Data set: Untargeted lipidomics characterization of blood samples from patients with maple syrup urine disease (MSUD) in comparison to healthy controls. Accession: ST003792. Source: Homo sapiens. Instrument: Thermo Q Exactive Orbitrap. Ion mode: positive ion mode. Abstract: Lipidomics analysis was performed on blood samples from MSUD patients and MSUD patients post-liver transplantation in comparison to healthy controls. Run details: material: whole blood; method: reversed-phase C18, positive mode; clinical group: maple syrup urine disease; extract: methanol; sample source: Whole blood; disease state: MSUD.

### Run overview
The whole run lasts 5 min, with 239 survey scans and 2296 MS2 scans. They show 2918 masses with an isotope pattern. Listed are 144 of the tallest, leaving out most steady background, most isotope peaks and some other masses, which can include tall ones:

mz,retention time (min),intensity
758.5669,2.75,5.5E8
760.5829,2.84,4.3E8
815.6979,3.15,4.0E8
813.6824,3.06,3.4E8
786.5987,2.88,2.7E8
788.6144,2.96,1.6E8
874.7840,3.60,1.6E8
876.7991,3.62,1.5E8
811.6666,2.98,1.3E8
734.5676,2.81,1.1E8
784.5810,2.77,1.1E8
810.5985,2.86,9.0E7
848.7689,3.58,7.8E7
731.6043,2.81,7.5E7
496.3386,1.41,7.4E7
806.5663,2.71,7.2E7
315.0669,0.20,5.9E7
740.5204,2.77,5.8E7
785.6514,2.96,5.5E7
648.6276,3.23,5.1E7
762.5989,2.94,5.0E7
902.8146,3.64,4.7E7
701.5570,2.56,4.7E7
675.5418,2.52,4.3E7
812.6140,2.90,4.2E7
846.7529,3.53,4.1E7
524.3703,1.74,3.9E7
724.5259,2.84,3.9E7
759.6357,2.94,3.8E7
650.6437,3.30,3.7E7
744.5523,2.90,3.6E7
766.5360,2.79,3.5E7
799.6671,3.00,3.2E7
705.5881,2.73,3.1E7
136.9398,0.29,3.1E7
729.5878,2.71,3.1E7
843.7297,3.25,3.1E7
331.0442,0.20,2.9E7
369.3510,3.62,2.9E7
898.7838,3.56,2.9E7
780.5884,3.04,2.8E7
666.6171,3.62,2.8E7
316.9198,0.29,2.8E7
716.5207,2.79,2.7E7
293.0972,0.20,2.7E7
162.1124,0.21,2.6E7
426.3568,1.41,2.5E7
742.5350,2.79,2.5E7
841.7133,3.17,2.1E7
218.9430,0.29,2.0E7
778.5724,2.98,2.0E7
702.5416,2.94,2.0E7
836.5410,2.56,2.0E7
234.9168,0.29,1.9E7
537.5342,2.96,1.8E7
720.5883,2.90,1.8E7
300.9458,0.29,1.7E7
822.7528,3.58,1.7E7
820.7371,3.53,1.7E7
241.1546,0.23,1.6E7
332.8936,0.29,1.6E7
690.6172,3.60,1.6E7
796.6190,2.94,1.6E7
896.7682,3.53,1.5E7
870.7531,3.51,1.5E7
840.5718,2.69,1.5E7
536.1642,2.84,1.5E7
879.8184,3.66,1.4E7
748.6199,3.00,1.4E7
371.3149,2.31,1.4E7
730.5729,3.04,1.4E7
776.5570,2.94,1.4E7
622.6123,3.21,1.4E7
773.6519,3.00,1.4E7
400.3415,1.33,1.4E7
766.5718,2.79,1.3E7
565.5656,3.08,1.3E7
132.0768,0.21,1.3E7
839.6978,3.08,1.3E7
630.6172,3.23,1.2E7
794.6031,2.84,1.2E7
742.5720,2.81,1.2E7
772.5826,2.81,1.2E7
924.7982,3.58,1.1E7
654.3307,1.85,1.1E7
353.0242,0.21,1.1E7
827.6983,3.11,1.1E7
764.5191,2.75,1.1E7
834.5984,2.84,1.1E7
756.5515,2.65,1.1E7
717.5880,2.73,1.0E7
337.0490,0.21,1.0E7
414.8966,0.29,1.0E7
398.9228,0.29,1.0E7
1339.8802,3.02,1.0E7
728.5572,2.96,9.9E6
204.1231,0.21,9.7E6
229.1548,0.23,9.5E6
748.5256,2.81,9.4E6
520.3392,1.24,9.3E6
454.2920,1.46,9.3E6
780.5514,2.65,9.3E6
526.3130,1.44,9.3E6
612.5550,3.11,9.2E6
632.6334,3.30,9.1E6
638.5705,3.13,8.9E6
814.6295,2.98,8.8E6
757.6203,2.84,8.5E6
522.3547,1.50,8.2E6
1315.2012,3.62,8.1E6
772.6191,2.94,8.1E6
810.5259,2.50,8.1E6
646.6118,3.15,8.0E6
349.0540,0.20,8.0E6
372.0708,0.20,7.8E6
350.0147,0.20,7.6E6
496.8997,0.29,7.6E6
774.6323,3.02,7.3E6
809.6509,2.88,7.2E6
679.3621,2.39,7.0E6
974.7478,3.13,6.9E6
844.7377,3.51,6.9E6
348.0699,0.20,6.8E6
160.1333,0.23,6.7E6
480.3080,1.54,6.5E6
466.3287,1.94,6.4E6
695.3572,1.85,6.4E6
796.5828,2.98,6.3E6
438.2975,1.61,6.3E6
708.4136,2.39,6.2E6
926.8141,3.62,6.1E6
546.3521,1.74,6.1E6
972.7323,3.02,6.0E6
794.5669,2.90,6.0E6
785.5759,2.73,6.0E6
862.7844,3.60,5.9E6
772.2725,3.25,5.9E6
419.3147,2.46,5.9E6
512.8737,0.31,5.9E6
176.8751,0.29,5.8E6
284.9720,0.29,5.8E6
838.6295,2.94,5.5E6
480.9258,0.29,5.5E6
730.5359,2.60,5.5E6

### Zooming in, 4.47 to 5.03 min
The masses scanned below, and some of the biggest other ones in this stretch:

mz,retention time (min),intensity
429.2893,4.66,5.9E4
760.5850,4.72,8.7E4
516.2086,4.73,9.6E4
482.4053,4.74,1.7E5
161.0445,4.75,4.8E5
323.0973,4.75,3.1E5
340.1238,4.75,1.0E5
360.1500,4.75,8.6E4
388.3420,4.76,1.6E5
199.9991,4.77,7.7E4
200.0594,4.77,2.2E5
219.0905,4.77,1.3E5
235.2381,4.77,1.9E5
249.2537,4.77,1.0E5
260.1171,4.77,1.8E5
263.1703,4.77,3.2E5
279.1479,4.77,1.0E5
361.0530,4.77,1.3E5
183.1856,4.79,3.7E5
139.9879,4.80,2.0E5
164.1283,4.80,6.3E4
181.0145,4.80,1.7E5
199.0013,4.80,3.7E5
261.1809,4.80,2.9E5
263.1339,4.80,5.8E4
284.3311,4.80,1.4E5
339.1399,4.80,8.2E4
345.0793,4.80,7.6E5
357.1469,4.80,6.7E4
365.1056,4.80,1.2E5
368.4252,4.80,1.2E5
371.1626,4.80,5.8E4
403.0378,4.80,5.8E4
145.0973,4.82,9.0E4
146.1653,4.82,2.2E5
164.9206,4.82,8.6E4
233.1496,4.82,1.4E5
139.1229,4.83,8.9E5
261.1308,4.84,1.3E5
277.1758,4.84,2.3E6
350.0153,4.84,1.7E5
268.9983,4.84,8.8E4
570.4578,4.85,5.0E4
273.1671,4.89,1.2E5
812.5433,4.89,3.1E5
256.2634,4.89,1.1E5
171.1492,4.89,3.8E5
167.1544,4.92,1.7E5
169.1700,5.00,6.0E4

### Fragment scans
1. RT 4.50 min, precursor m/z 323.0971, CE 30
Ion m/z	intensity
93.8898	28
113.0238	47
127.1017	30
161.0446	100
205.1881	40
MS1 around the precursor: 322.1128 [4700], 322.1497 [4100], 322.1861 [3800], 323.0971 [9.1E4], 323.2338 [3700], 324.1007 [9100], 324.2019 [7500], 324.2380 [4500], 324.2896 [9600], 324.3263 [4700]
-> Best ion formula, uncertain: C12H19O10+. A better scan would help confirm this.
Peak assignments:
113.0238 C5H5O3+
161.0446 C6H9O5+

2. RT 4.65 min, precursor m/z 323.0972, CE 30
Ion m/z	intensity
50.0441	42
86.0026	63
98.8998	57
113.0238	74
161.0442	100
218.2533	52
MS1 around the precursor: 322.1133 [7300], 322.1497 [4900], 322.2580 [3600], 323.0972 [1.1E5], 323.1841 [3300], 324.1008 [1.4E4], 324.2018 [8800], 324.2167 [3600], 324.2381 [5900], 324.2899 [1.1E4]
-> Best ion formula, uncertain: C12H19O10+. A better scan would help confirm this. Much of the strong signal is not assigned to this ion.

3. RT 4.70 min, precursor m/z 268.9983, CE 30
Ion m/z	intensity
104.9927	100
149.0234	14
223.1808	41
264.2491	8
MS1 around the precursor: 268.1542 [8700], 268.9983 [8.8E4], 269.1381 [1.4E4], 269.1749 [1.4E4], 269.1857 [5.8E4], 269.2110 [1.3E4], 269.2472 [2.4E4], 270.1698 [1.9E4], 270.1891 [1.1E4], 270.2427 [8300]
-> Probably not a sample metabolite as such: salt cluster ion, C6H9O6Na4+. A better scan would help confirm this. The spectrum may be mixed.

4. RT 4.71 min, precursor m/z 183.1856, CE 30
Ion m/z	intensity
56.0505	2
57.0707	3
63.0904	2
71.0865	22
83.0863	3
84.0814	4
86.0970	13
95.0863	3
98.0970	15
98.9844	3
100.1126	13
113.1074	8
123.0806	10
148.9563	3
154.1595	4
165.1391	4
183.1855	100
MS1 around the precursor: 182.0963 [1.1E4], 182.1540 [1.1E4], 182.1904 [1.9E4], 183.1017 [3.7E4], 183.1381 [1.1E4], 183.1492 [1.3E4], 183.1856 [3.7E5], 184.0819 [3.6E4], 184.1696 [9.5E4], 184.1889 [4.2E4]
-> Composition C11H23N2+; not identified further.
Chance of each structure for C11H22N2 [M+H]+:
0.10 N,N'-dipentylmethanediimine, CCCCCN=C=NCCCCC
0.90 other
Peak assignments:
56.0505 C3H6N+
57.0707 C4H9+
71.0865 C5H11+
83.0863 C6H11+
84.0814 C5H10N+ loss of C6H13N
86.0970 C5H12N+ loss of C6H11N
95.0863 C7H11+ loss of C4H12N2
98.0970 C6H12N+ loss of C5H11N
100.1126 C6H14N+ loss of C5H9N
113.1074 C6H13N2+ loss of C5H10
154.1595 C10H20N+ loss of CH3N
183.1855 C11H23N2+ precursor

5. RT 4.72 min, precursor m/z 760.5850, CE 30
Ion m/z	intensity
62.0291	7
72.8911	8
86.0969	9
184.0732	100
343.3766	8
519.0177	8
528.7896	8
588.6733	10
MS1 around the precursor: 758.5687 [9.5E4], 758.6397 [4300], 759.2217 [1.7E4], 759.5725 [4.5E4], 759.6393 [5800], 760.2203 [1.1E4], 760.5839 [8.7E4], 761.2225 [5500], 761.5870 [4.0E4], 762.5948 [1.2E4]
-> PC 34:1, C42H82NO8P, [M+H]+; phosphatidylcholine by its class-specific fragments. Sum composition; the individual chains are not resolved.
Peak assignments:
86.0969 C5H12N+
184.0732 C5H15NO4P+

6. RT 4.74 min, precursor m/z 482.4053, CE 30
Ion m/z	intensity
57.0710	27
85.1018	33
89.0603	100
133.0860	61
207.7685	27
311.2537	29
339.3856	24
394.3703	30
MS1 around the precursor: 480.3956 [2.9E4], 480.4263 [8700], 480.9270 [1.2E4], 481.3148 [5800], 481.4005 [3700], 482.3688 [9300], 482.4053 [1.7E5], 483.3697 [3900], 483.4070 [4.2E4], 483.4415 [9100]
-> Likely formula C25H52O7 ([M+NH4]+, ion C25H56NO7+). Class: Organooxygen compounds. A better scan would help confirm this.
Chance of each structure for C25H52O7 [M+NH4]+:
0.43 CCCCCCCCCCCCCOCCOCCOCCOCCOCCOCCO
0.57 other
Peak assignments:
57.0710 C4H9+
85.1018 C6H13+

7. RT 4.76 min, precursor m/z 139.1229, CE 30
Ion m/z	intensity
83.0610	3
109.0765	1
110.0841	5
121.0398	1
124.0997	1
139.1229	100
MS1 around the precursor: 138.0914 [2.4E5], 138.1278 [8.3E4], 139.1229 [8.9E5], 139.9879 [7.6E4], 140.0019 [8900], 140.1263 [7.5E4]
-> Likely formula C8H14N2 ([M+H]+, ion C8H15N2+).
Peak assignments:
83.0610 C4H7N2+ loss of C4H8
109.0765 C6H9N2+ loss of C2H6
139.1229 C8H15N2+ precursor

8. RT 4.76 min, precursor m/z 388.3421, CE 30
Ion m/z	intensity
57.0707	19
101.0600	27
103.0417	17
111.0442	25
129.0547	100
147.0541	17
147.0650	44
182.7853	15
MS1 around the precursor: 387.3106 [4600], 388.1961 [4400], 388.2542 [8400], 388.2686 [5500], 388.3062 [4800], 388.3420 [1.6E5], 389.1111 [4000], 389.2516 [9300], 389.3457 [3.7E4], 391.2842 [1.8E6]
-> [M+NH4]+ of C22H42O4, probably Di(2-ethylhexyl) adipate, CCCCC(CC)COC(=O)CCCCC(=O)OCC(CC)CCCC. Class: Fatty Acyls.
Chance of each structure for C22H42O4 [M+NH4]+:
0.90 Di(2-ethylhexyl) adipate, CCCCC(CC)COC(=O)CCCCC(=O)OCC(CC)CCCC
0.10 other
Peak assignments:
57.0707 C4H9+ from *CCCC
101.0600 C5H9O2+
111.0442 C6H7O2+
129.0547 C6H9O3+
147.0650 C6H11O4+

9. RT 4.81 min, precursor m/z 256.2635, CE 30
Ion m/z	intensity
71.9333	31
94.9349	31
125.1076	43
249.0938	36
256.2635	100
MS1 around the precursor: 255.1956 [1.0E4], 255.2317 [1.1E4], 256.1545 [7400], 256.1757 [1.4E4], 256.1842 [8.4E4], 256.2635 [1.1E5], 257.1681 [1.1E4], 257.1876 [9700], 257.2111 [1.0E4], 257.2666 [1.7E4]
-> Best ion formula, uncertain: C16H34NO+. The spectrum may be mixed.

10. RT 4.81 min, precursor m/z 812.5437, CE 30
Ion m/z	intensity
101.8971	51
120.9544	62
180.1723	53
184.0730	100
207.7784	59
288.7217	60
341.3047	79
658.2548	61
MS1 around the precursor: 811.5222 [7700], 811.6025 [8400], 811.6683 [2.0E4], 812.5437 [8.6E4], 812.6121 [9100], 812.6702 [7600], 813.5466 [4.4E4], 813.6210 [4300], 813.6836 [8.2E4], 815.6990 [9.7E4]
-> Best ion formula, uncertain: C44H79NO10P+. Much of the strong signal is not assigned to this ion.

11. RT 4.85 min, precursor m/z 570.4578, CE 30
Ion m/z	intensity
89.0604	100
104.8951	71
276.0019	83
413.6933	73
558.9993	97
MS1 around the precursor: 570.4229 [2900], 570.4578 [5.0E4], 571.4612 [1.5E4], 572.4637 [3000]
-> Composition C29H64NO9+; not identified further. A better scan would help confirm this. Much of the strong signal is not assigned to this ion.

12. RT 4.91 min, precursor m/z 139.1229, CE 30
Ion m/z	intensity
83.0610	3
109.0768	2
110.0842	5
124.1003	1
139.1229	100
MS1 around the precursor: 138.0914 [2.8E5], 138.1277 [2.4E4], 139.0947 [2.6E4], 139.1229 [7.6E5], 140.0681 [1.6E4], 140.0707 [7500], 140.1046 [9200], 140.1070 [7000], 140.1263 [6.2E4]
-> Likely formula C8H14N2 ([M+H]+, ion C8H15N2+).
Peak assignments:
83.0610 C4H7N2+ loss of C4H8
109.0768 C6H9N2+ loss of C2H6
139.1229 C8H15N2+ precursor

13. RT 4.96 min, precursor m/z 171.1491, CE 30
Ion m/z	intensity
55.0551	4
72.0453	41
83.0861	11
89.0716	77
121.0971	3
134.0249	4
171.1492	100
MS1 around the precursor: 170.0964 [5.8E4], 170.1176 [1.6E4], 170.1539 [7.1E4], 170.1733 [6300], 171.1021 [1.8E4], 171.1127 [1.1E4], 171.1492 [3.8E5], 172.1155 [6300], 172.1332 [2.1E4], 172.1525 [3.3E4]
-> Likely formula C9H18N2O ([M+H]+, ion C9H19N2O+).
Chance of each structure for C9H18N2O [M+H]+:
0.28 3-Cyclohexyl-1,1-dimethylurea, CN(C)C(=O)NC1CCCCC1
0.72 other
Peak assignments:
55.0551 C4H7+
72.0453 C3H6NO+ loss of C6H13N
83.0861 C6H11+ loss of C3H8N2O
89.0716 C3H9N2O+ loss of C6H10
171.1492 C9H19N2O+ precursor

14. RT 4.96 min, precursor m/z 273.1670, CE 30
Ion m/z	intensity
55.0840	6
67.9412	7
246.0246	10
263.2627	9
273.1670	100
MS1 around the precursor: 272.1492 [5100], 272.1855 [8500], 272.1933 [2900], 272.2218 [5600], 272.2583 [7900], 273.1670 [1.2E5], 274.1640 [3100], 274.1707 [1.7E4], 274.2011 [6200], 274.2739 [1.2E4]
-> Best ion formula, uncertain: C12H26NaO5+. This ion alone may not settle the call.

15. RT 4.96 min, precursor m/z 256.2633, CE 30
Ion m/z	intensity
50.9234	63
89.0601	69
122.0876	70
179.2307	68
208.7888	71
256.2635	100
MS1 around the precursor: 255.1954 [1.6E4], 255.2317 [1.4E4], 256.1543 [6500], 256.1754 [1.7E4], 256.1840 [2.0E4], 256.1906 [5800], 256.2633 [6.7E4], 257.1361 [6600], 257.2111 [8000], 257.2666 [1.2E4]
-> Best ion formula, uncertain: C16H34NO+. Much of the strong signal is not assigned to this ion.

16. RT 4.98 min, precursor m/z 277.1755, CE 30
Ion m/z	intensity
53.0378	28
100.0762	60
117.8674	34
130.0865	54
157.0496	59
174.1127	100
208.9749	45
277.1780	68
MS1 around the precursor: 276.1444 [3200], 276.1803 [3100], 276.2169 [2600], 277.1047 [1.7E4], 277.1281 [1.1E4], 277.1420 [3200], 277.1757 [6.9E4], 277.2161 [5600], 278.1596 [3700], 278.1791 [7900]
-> Best ion formula, uncertain: C12H25N2O5+. A better scan would help confirm this.
Peak assignments:
100.0762 C5H10NO+
130.0865 C6H12NO2+
174.1127 C8H16NO3+
277.1780 C12H25N2O5+ precursor

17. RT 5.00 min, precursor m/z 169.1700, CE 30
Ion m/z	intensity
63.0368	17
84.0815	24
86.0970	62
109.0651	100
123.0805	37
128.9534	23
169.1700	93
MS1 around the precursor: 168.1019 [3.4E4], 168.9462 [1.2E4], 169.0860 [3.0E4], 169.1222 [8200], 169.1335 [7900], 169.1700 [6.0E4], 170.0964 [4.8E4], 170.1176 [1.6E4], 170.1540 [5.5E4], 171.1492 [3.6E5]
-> Composition C10H21N2+; not identified further. A better scan would help confirm this. The spectrum may be mixed.

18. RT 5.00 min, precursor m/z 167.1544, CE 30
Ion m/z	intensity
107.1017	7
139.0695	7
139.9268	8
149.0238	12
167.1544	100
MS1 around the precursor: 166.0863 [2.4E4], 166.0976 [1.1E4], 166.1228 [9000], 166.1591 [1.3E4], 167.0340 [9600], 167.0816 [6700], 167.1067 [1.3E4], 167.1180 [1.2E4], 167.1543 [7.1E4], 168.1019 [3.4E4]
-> Best ion formula, uncertain: C10H19N2+.

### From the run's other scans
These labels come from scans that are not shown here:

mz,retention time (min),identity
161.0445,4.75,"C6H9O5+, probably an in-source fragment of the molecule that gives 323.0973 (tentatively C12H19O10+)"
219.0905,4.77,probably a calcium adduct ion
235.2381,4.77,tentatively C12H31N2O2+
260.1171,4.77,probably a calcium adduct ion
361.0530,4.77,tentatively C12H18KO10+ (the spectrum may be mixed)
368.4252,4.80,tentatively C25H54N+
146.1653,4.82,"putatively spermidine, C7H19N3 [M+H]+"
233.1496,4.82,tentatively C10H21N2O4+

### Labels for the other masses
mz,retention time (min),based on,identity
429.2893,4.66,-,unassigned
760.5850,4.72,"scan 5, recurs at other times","PC 34:1, C42H82NO8P [M+H]+ (perhaps background, or a peak's tail)"
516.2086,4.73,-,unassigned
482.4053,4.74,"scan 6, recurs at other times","probably C25H52O7 [M+NH4]+ (perhaps background, or a peak's tail)"
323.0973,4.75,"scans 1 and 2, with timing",probably [M+H]+ of the molecule that gives 361.0530 (tentatively C12H18O10)
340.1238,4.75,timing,probably [M+NH4]+ of the molecule that gives 361.0530 (tentatively C12H18O10)
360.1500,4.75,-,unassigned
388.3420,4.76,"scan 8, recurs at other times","likely Di(2-ethylhexyl) adipate, C22H42O4 [M+NH4]+, usually a lab contaminant (perhaps background, or a peak's tail)"
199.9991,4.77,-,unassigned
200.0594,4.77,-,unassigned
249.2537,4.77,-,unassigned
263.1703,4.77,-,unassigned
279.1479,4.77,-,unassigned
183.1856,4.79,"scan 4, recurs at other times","C11H23N2+ (perhaps background, or a peak's tail)"
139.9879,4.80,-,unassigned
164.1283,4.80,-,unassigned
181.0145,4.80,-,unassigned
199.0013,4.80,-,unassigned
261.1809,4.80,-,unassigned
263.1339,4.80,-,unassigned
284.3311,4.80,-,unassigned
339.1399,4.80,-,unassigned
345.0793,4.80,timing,probably [M+Na]+ of the molecule that gives 361.0530 (tentatively C12H18O10)
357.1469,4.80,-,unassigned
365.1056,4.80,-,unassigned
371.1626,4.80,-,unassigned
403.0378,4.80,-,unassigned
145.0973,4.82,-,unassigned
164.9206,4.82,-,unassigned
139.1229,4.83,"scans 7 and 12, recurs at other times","probably C8H14N2 [M+H]+ (perhaps background, or a peak's tail)"
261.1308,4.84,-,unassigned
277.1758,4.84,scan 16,tentatively C12H25N2O5+
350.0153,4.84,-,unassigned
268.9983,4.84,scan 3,probably a salt cluster ion
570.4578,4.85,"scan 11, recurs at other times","probably C29H64NO9+ (the spectrum may be mixed) (perhaps background, or a peak's tail)"
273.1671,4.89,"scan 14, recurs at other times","tentatively C12H26NaO5+ (perhaps background, or a peak's tail)"
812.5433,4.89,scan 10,tentatively C44H79NO10P+ (the spectrum may be mixed)
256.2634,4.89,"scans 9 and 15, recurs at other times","tentatively C16H34NO+ (the spectrum may be mixed) (perhaps background, or a peak's tail)"
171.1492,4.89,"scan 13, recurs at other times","probably C9H18N2O [M+H]+ (perhaps background, or a peak's tail)"
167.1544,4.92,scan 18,tentatively C10H19N2+
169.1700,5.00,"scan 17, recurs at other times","probably C10H21N2+ (the spectrum may be mixed) (perhaps background, or a peak's tail)"

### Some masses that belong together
- At 4.77 min, 4 masses probably come from one molecule, C12H18O10: 361.0530 [M+K]+, 323.0973 [M+H]+, 345.0793 [M+Na]+ and 340.1238 [M+NH4]+.